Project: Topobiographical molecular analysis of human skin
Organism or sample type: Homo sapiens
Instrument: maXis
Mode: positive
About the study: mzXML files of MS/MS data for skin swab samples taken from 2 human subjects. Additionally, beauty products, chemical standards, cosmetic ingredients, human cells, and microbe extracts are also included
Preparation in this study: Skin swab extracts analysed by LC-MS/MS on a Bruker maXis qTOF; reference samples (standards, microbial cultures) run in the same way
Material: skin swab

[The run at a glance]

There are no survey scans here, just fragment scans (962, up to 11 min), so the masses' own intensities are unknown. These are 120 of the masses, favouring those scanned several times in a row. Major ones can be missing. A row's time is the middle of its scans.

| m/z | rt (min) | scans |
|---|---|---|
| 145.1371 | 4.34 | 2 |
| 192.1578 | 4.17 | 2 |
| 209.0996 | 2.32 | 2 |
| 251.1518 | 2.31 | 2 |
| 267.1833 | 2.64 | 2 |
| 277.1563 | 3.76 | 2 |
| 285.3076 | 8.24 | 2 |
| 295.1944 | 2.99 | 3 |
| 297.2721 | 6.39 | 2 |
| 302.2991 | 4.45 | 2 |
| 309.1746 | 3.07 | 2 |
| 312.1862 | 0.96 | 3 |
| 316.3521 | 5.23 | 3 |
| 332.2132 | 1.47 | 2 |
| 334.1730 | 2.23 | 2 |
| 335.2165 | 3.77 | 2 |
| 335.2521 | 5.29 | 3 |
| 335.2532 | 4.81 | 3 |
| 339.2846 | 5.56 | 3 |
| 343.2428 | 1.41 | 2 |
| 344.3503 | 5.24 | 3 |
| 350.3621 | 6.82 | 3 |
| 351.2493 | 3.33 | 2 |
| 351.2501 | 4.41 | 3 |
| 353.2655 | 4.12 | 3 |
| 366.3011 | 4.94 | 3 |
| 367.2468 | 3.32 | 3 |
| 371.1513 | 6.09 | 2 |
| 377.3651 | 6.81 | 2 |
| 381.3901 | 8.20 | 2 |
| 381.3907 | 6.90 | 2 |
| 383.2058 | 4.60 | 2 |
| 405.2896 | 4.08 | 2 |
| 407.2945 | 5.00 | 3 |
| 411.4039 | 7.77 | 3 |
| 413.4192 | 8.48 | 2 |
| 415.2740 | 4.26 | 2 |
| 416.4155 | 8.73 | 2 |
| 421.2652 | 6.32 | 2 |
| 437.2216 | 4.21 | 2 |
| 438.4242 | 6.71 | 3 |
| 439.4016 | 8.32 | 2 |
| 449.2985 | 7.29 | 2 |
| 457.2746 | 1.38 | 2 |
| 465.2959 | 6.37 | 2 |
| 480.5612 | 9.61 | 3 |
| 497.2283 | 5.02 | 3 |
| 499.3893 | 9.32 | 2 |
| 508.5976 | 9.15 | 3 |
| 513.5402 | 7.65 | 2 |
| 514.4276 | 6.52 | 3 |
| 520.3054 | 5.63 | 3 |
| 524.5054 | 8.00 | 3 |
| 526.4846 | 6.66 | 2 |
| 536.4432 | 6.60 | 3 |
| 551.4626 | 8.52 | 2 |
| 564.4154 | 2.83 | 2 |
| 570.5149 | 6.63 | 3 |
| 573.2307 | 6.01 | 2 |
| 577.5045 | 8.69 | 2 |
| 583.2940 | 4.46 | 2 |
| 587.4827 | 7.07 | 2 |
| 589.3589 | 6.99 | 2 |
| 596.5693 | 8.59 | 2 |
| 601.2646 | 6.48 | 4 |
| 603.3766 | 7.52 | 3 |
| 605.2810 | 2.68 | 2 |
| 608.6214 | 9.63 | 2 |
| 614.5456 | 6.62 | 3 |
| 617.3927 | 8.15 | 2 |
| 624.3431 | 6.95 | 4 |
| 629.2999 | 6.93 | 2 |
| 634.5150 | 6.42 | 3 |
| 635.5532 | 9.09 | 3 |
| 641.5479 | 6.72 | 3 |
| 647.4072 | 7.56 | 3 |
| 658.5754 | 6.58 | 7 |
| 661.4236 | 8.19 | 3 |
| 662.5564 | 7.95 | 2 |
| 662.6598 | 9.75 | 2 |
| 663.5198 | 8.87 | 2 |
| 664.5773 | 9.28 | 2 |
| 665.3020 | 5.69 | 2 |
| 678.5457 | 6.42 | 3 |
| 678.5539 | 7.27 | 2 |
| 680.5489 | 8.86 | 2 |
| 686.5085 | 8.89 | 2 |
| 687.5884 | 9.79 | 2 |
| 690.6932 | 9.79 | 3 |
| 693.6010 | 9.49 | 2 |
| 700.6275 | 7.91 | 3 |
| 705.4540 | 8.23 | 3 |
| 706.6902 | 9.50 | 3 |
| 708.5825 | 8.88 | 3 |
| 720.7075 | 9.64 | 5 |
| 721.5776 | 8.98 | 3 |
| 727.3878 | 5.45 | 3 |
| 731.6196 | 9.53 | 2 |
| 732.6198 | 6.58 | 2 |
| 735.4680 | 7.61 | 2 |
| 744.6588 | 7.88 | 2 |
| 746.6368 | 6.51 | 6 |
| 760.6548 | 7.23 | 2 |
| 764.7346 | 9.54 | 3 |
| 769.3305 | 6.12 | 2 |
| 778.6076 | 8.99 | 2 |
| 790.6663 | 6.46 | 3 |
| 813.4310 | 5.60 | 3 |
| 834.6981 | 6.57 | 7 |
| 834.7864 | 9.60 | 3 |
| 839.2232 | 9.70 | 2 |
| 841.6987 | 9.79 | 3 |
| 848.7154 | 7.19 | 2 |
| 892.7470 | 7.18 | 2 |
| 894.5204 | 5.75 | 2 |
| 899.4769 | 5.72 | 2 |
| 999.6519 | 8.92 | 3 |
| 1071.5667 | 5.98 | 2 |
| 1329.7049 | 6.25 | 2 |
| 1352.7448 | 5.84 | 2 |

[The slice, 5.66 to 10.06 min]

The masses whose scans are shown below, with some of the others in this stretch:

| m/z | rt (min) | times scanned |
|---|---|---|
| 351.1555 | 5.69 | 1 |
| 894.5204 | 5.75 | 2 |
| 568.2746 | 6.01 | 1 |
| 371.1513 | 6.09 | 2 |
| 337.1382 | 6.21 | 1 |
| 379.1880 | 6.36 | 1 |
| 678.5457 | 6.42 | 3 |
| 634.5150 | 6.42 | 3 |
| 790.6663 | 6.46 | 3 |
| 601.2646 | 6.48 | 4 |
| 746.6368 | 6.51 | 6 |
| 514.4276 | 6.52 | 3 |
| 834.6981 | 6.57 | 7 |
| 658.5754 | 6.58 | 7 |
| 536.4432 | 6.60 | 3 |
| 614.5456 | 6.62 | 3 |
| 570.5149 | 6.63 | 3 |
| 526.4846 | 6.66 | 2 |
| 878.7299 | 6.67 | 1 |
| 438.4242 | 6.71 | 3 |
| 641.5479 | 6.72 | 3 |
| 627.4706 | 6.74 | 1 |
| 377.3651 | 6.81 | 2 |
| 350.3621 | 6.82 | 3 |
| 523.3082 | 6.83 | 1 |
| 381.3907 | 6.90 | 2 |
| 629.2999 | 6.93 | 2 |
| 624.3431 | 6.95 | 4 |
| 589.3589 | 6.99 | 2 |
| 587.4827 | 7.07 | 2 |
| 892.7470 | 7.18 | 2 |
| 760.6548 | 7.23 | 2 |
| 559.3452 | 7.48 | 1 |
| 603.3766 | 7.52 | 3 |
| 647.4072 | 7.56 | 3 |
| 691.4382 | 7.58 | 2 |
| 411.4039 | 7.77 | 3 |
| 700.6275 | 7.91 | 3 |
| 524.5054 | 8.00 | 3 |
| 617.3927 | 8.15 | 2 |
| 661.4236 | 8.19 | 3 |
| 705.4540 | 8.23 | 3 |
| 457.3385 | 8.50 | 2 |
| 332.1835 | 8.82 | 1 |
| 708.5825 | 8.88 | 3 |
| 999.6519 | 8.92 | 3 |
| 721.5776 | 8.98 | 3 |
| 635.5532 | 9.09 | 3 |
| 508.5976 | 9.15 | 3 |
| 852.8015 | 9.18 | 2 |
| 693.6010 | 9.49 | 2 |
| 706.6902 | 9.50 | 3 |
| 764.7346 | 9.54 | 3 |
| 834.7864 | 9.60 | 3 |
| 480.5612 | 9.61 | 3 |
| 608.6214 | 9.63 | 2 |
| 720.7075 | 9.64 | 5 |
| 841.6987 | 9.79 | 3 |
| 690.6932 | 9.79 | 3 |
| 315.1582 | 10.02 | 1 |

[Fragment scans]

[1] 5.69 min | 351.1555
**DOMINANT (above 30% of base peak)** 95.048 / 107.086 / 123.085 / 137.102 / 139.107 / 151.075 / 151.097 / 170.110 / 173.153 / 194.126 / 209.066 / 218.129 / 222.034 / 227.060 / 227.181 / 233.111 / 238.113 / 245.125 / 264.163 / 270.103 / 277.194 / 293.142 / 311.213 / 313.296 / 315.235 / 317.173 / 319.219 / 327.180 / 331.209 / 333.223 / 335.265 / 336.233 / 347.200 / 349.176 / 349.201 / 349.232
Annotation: Ion formula probably C20H24NaO4+. This ion alone may not settle the call.

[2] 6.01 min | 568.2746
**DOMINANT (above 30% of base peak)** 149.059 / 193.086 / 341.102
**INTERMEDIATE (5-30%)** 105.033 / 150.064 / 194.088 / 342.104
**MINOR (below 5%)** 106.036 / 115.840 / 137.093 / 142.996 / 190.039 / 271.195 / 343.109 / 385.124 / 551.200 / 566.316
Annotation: Ion formula probably C28H42NO11+. Confidence 0.56.
Peak formulas, by exact mass: 341.102 = C12H21O11+; 193.086 = C11H13O3+; 149.059 = C9H9O2+; 105.033 = C7H5O+

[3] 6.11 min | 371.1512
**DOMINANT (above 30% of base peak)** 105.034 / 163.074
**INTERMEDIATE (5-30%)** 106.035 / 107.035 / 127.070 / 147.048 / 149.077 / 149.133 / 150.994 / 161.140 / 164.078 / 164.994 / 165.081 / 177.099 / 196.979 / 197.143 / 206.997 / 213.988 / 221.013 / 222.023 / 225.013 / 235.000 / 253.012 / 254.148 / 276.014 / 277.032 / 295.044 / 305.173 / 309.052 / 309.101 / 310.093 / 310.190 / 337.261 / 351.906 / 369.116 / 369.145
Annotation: Ion formula probably C21H23O6+. Confidence 0.58.
Peak formulas, by exact mass: 163.074 = C10H11O2+; 149.133 = C11H17+; 107.035 = C3H7O4+; 105.034 = C7H5O+

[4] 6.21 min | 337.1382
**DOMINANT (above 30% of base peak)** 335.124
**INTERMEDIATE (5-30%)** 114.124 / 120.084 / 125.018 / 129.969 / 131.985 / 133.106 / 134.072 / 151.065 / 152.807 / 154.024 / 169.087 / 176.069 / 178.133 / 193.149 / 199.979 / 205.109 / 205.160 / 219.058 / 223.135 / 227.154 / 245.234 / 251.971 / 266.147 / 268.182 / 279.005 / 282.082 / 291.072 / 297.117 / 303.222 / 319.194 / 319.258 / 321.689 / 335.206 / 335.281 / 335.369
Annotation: Ion formula probably C19H22NaO4+. This ion alone may not settle the call.

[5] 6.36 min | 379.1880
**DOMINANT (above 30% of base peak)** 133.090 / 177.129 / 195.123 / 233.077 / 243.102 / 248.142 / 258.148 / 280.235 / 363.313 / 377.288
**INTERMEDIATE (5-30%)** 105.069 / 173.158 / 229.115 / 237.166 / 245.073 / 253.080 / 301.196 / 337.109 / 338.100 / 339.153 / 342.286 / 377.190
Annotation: Ion formula C22H28NaO4+; adduct and structure open. This ion alone may not settle the call.

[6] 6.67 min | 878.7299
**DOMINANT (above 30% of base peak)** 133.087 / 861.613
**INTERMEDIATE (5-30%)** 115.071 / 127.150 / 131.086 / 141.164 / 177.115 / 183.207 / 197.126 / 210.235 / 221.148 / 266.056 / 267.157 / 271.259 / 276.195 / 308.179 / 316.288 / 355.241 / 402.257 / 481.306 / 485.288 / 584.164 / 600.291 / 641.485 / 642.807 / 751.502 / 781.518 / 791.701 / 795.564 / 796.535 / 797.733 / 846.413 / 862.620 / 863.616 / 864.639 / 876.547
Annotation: Ion formula probably C56H96NO6+. This scan alone may not settle the call.

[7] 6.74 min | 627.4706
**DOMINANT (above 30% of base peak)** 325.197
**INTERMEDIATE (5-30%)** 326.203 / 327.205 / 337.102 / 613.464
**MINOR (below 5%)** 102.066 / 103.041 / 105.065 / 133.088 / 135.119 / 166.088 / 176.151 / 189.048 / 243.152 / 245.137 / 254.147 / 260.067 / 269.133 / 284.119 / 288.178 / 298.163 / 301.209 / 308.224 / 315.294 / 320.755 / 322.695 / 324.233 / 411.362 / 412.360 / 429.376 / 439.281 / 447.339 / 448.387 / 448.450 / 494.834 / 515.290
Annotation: Tentatively CCCCCCCCCCCCOCCOCCOCCOCCOCCOCCOCCOCCOCCOCCO or a related isomer (C32H66O11, [M+H]+). This scan alone may not settle the call. Confidence 0.59.
Peak formulas, by exact mass: 325.197 = C18H29O5+

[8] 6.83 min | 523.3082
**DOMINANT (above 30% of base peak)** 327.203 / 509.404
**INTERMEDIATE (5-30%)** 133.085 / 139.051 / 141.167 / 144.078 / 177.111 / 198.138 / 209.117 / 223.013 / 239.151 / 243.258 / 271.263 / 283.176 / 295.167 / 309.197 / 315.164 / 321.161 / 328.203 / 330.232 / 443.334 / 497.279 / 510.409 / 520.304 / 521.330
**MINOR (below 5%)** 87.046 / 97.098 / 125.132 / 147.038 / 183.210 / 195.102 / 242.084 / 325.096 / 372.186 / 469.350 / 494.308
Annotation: Ion formula probably C32H43O6+. This scan alone may not settle the call. Much of the strong signal is not assigned to this ion.

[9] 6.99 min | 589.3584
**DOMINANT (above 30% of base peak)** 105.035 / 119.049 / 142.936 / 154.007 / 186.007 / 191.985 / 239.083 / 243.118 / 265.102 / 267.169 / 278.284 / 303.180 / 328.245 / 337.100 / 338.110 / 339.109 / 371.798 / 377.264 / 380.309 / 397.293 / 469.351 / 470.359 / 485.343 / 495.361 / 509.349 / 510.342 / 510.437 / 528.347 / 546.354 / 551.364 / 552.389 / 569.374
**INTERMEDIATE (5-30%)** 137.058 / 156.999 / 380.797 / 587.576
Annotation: Ion formula probably C27H57O11S+. This ion alone may not settle the call.

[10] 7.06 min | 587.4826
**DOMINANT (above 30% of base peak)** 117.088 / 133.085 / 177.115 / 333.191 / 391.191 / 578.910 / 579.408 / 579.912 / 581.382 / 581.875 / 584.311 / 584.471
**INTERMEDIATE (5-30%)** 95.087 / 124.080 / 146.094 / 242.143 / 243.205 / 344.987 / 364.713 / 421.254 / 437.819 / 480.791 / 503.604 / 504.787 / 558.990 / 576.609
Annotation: Ion formula probably C34H67O7+. This scan alone may not settle the call.

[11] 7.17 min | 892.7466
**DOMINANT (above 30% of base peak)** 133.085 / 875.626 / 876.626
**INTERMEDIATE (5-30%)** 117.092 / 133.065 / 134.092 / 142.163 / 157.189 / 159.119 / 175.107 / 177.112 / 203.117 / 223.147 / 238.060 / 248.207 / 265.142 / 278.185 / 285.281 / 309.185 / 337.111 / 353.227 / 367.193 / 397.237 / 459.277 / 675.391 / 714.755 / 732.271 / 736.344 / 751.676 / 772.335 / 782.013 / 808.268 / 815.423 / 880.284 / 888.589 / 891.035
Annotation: Ion formula probably C57H98NO6+. This scan alone may not settle the call.

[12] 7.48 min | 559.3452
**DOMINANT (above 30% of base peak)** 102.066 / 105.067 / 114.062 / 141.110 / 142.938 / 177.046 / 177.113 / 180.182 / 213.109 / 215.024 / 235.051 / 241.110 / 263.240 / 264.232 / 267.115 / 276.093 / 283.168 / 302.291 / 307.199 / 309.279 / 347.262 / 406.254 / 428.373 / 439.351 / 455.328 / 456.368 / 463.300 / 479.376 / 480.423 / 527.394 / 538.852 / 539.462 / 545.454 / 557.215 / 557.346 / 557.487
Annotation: Ion formula probably C26H55O10S+. This ion alone may not settle the call.

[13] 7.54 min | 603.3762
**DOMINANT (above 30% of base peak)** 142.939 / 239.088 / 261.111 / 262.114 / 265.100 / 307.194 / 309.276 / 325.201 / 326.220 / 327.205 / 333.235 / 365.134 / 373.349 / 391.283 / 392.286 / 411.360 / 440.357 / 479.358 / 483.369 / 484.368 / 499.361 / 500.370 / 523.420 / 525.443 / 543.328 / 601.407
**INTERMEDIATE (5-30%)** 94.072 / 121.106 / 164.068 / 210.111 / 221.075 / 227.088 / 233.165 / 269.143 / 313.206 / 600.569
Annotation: Ion formula probably C28H59O11S+. This ion alone may not settle the call.

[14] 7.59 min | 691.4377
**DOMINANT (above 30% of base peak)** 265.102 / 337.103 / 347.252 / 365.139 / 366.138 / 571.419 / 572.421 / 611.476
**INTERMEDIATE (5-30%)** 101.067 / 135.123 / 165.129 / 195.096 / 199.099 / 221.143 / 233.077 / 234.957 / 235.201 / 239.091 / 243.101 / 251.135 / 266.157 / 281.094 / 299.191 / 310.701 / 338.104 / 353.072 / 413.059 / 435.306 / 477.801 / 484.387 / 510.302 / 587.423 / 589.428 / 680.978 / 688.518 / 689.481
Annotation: Ion formula probably C34H68KO11+. This ion alone may not settle the call.

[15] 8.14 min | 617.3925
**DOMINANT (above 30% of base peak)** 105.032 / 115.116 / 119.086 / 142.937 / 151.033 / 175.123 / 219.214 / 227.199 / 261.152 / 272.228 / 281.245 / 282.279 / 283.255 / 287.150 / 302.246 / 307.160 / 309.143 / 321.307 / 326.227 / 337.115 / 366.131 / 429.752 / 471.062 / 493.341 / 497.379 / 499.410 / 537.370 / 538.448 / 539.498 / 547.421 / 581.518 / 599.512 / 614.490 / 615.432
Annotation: Ion formula probably C29H61O11S+. This ion alone may not settle the call.

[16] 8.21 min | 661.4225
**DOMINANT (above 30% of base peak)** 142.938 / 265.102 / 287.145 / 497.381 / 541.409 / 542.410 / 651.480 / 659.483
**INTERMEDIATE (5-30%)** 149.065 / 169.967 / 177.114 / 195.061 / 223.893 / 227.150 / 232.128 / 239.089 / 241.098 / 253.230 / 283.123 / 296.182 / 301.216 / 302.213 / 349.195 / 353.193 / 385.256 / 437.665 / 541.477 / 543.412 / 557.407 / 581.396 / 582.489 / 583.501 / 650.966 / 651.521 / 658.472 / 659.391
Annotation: Ion formula probably C31H65O12S+. This ion alone may not settle the call.

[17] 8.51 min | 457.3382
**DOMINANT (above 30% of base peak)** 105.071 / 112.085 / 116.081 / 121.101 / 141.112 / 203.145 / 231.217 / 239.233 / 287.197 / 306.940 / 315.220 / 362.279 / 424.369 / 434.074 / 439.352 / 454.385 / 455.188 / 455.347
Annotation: Ion formula probably C24H51NaO4P+. This ion alone may not settle the call.

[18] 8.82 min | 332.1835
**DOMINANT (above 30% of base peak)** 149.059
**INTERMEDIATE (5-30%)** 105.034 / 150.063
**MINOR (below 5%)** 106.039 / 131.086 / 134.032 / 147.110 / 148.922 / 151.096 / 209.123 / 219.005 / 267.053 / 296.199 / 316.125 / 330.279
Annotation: Ion formula probably C19H26NO4+. This scan alone may not settle the call. Confidence 0.71.
Peak formulas, by exact mass: 149.059 = C9H9O2+; 105.034 = C7H5O+

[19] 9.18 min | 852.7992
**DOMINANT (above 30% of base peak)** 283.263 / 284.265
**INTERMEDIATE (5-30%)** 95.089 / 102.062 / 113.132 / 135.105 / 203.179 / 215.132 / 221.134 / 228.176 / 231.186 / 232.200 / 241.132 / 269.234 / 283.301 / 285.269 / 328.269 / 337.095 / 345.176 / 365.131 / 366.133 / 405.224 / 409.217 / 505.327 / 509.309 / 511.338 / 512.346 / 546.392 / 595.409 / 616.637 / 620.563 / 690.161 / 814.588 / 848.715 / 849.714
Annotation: Ion formula probably C53H106NO6+. Confidence 0.58.
Peak formulas, by exact mass: 616.637 = C42H82NO+; 283.263 = C18H35O2+; 203.179 = C15H23+; 113.132 = C8H17+

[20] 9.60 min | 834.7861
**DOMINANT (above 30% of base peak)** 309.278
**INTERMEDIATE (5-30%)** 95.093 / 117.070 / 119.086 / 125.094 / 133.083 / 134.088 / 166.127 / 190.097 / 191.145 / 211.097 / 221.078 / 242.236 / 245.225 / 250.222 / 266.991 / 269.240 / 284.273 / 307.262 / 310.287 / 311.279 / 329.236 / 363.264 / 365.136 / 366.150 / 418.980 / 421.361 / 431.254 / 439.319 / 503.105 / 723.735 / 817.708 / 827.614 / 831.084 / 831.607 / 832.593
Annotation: Ion formula probably C53H104NO5+. This scan alone may not settle the call. Confidence 0.76.
Peak formulas, by exact mass: 723.735 = C51H95O+; 421.361 = C27H49O3+; 309.278 = C20H37O2+; 307.262 = C20H35O2+; 245.225 = C18H29+; 125.094 = C8H13O+; 119.086 = C9H11+; 117.070 = C9H9+

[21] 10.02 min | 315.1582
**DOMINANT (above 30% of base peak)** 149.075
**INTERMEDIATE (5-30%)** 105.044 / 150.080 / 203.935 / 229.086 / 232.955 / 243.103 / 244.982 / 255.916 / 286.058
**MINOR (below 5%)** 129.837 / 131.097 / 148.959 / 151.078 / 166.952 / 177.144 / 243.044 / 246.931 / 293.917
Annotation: Ion formula probably C19H23O4+. This scan alone may not settle the call. Much of the strong signal is not assigned to this ion.

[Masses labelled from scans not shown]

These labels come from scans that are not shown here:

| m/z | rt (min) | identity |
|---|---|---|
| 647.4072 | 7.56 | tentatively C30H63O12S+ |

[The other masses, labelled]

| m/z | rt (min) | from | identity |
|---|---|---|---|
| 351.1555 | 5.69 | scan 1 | tentatively C20H24NaO4+ |
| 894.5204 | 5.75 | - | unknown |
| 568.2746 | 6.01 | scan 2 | tentatively C28H42NO11+ |
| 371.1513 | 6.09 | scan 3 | tentatively C21H23O6+ |
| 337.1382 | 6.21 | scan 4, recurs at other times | tentatively C19H22NaO4+ (perhaps background, or a peak's tail) |
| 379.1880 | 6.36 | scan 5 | probably C22H28NaO4+ |
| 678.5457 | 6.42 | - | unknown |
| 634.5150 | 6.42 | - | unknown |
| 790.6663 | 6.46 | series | likely a PEG-type polymer or detergent, one of a series 44.026 Da apart in neutral mass |
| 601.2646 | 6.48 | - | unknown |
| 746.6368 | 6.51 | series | likely a PEG-type polymer or detergent, one of a series 44.026 Da apart in neutral mass |
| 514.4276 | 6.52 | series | likely a PEG-type polymer or detergent, one of a series 44.026 Da apart in neutral mass |
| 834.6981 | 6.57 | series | likely a PEG-type polymer or detergent, one of a series 44.026 Da apart in neutral mass |
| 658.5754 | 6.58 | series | likely a PEG-type polymer or detergent, one of a series 44.026 Da apart in neutral mass |
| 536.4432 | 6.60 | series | likely a PEG-type polymer or detergent, one of a series 44.026 Da apart in neutral mass |
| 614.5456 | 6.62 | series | likely a PEG-type polymer or detergent, one of a series 44.026 Da apart in neutral mass |
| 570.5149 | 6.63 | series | likely a PEG-type polymer or detergent, one of a series 44.026 Da apart in neutral mass |
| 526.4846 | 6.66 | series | likely a PEG-type polymer or detergent, one of a series 44.026 Da apart in neutral mass |
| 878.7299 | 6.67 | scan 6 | tentatively C56H96NO6+, in a PEG-type series, so probably a contaminant |
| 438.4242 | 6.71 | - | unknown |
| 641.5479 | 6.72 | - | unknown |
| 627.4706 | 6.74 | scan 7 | tentatively CCCCCCCCCCCCOCCOCCOCCOCCOCCOCCOCCOCCOCCOCCO or an isomer, C32H66O11 [M+H]+, usually a lab contaminant |
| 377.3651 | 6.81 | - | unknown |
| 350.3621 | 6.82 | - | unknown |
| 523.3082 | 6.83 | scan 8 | tentatively C32H43O6+ (the spectrum may be mixed) |
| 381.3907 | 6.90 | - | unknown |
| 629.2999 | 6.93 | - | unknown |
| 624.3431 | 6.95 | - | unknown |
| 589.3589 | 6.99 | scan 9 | tentatively C27H57O11S+ |
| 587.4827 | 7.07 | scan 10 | tentatively C34H67O7+, in a PEG-type series, so probably a contaminant |
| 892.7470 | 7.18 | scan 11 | tentatively C57H98NO6+ |
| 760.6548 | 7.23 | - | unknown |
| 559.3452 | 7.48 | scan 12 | tentatively C26H55O10S+ |
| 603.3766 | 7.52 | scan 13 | tentatively C28H59O11S+ |
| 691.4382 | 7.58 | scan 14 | tentatively C34H68KO11+ |
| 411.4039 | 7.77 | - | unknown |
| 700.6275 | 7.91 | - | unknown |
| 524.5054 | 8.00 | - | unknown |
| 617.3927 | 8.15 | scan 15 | tentatively C29H61O11S+, in a PEG-type series, so probably a contaminant |
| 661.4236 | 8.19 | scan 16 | tentatively C31H65O12S+, in a PEG-type series, so probably a contaminant |
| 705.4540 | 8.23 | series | likely a PEG-type polymer or detergent, one of a series 44.026 Da apart in neutral mass |
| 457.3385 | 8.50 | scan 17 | tentatively C24H51NaO4P+ |
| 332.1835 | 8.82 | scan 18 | tentatively C19H26NO4+ |
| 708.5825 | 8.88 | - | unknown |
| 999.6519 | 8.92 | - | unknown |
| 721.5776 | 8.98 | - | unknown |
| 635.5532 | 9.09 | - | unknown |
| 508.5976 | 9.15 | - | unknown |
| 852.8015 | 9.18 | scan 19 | tentatively C53H106NO6+ |
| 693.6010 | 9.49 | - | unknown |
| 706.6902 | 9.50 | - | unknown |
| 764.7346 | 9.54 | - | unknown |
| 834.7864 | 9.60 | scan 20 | tentatively C53H104NO5+ |
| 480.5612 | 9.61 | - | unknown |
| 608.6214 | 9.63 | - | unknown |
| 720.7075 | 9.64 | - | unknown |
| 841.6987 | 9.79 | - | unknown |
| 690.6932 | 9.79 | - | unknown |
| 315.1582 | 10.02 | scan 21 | tentatively C19H23O4+ (the spectrum may be mixed) |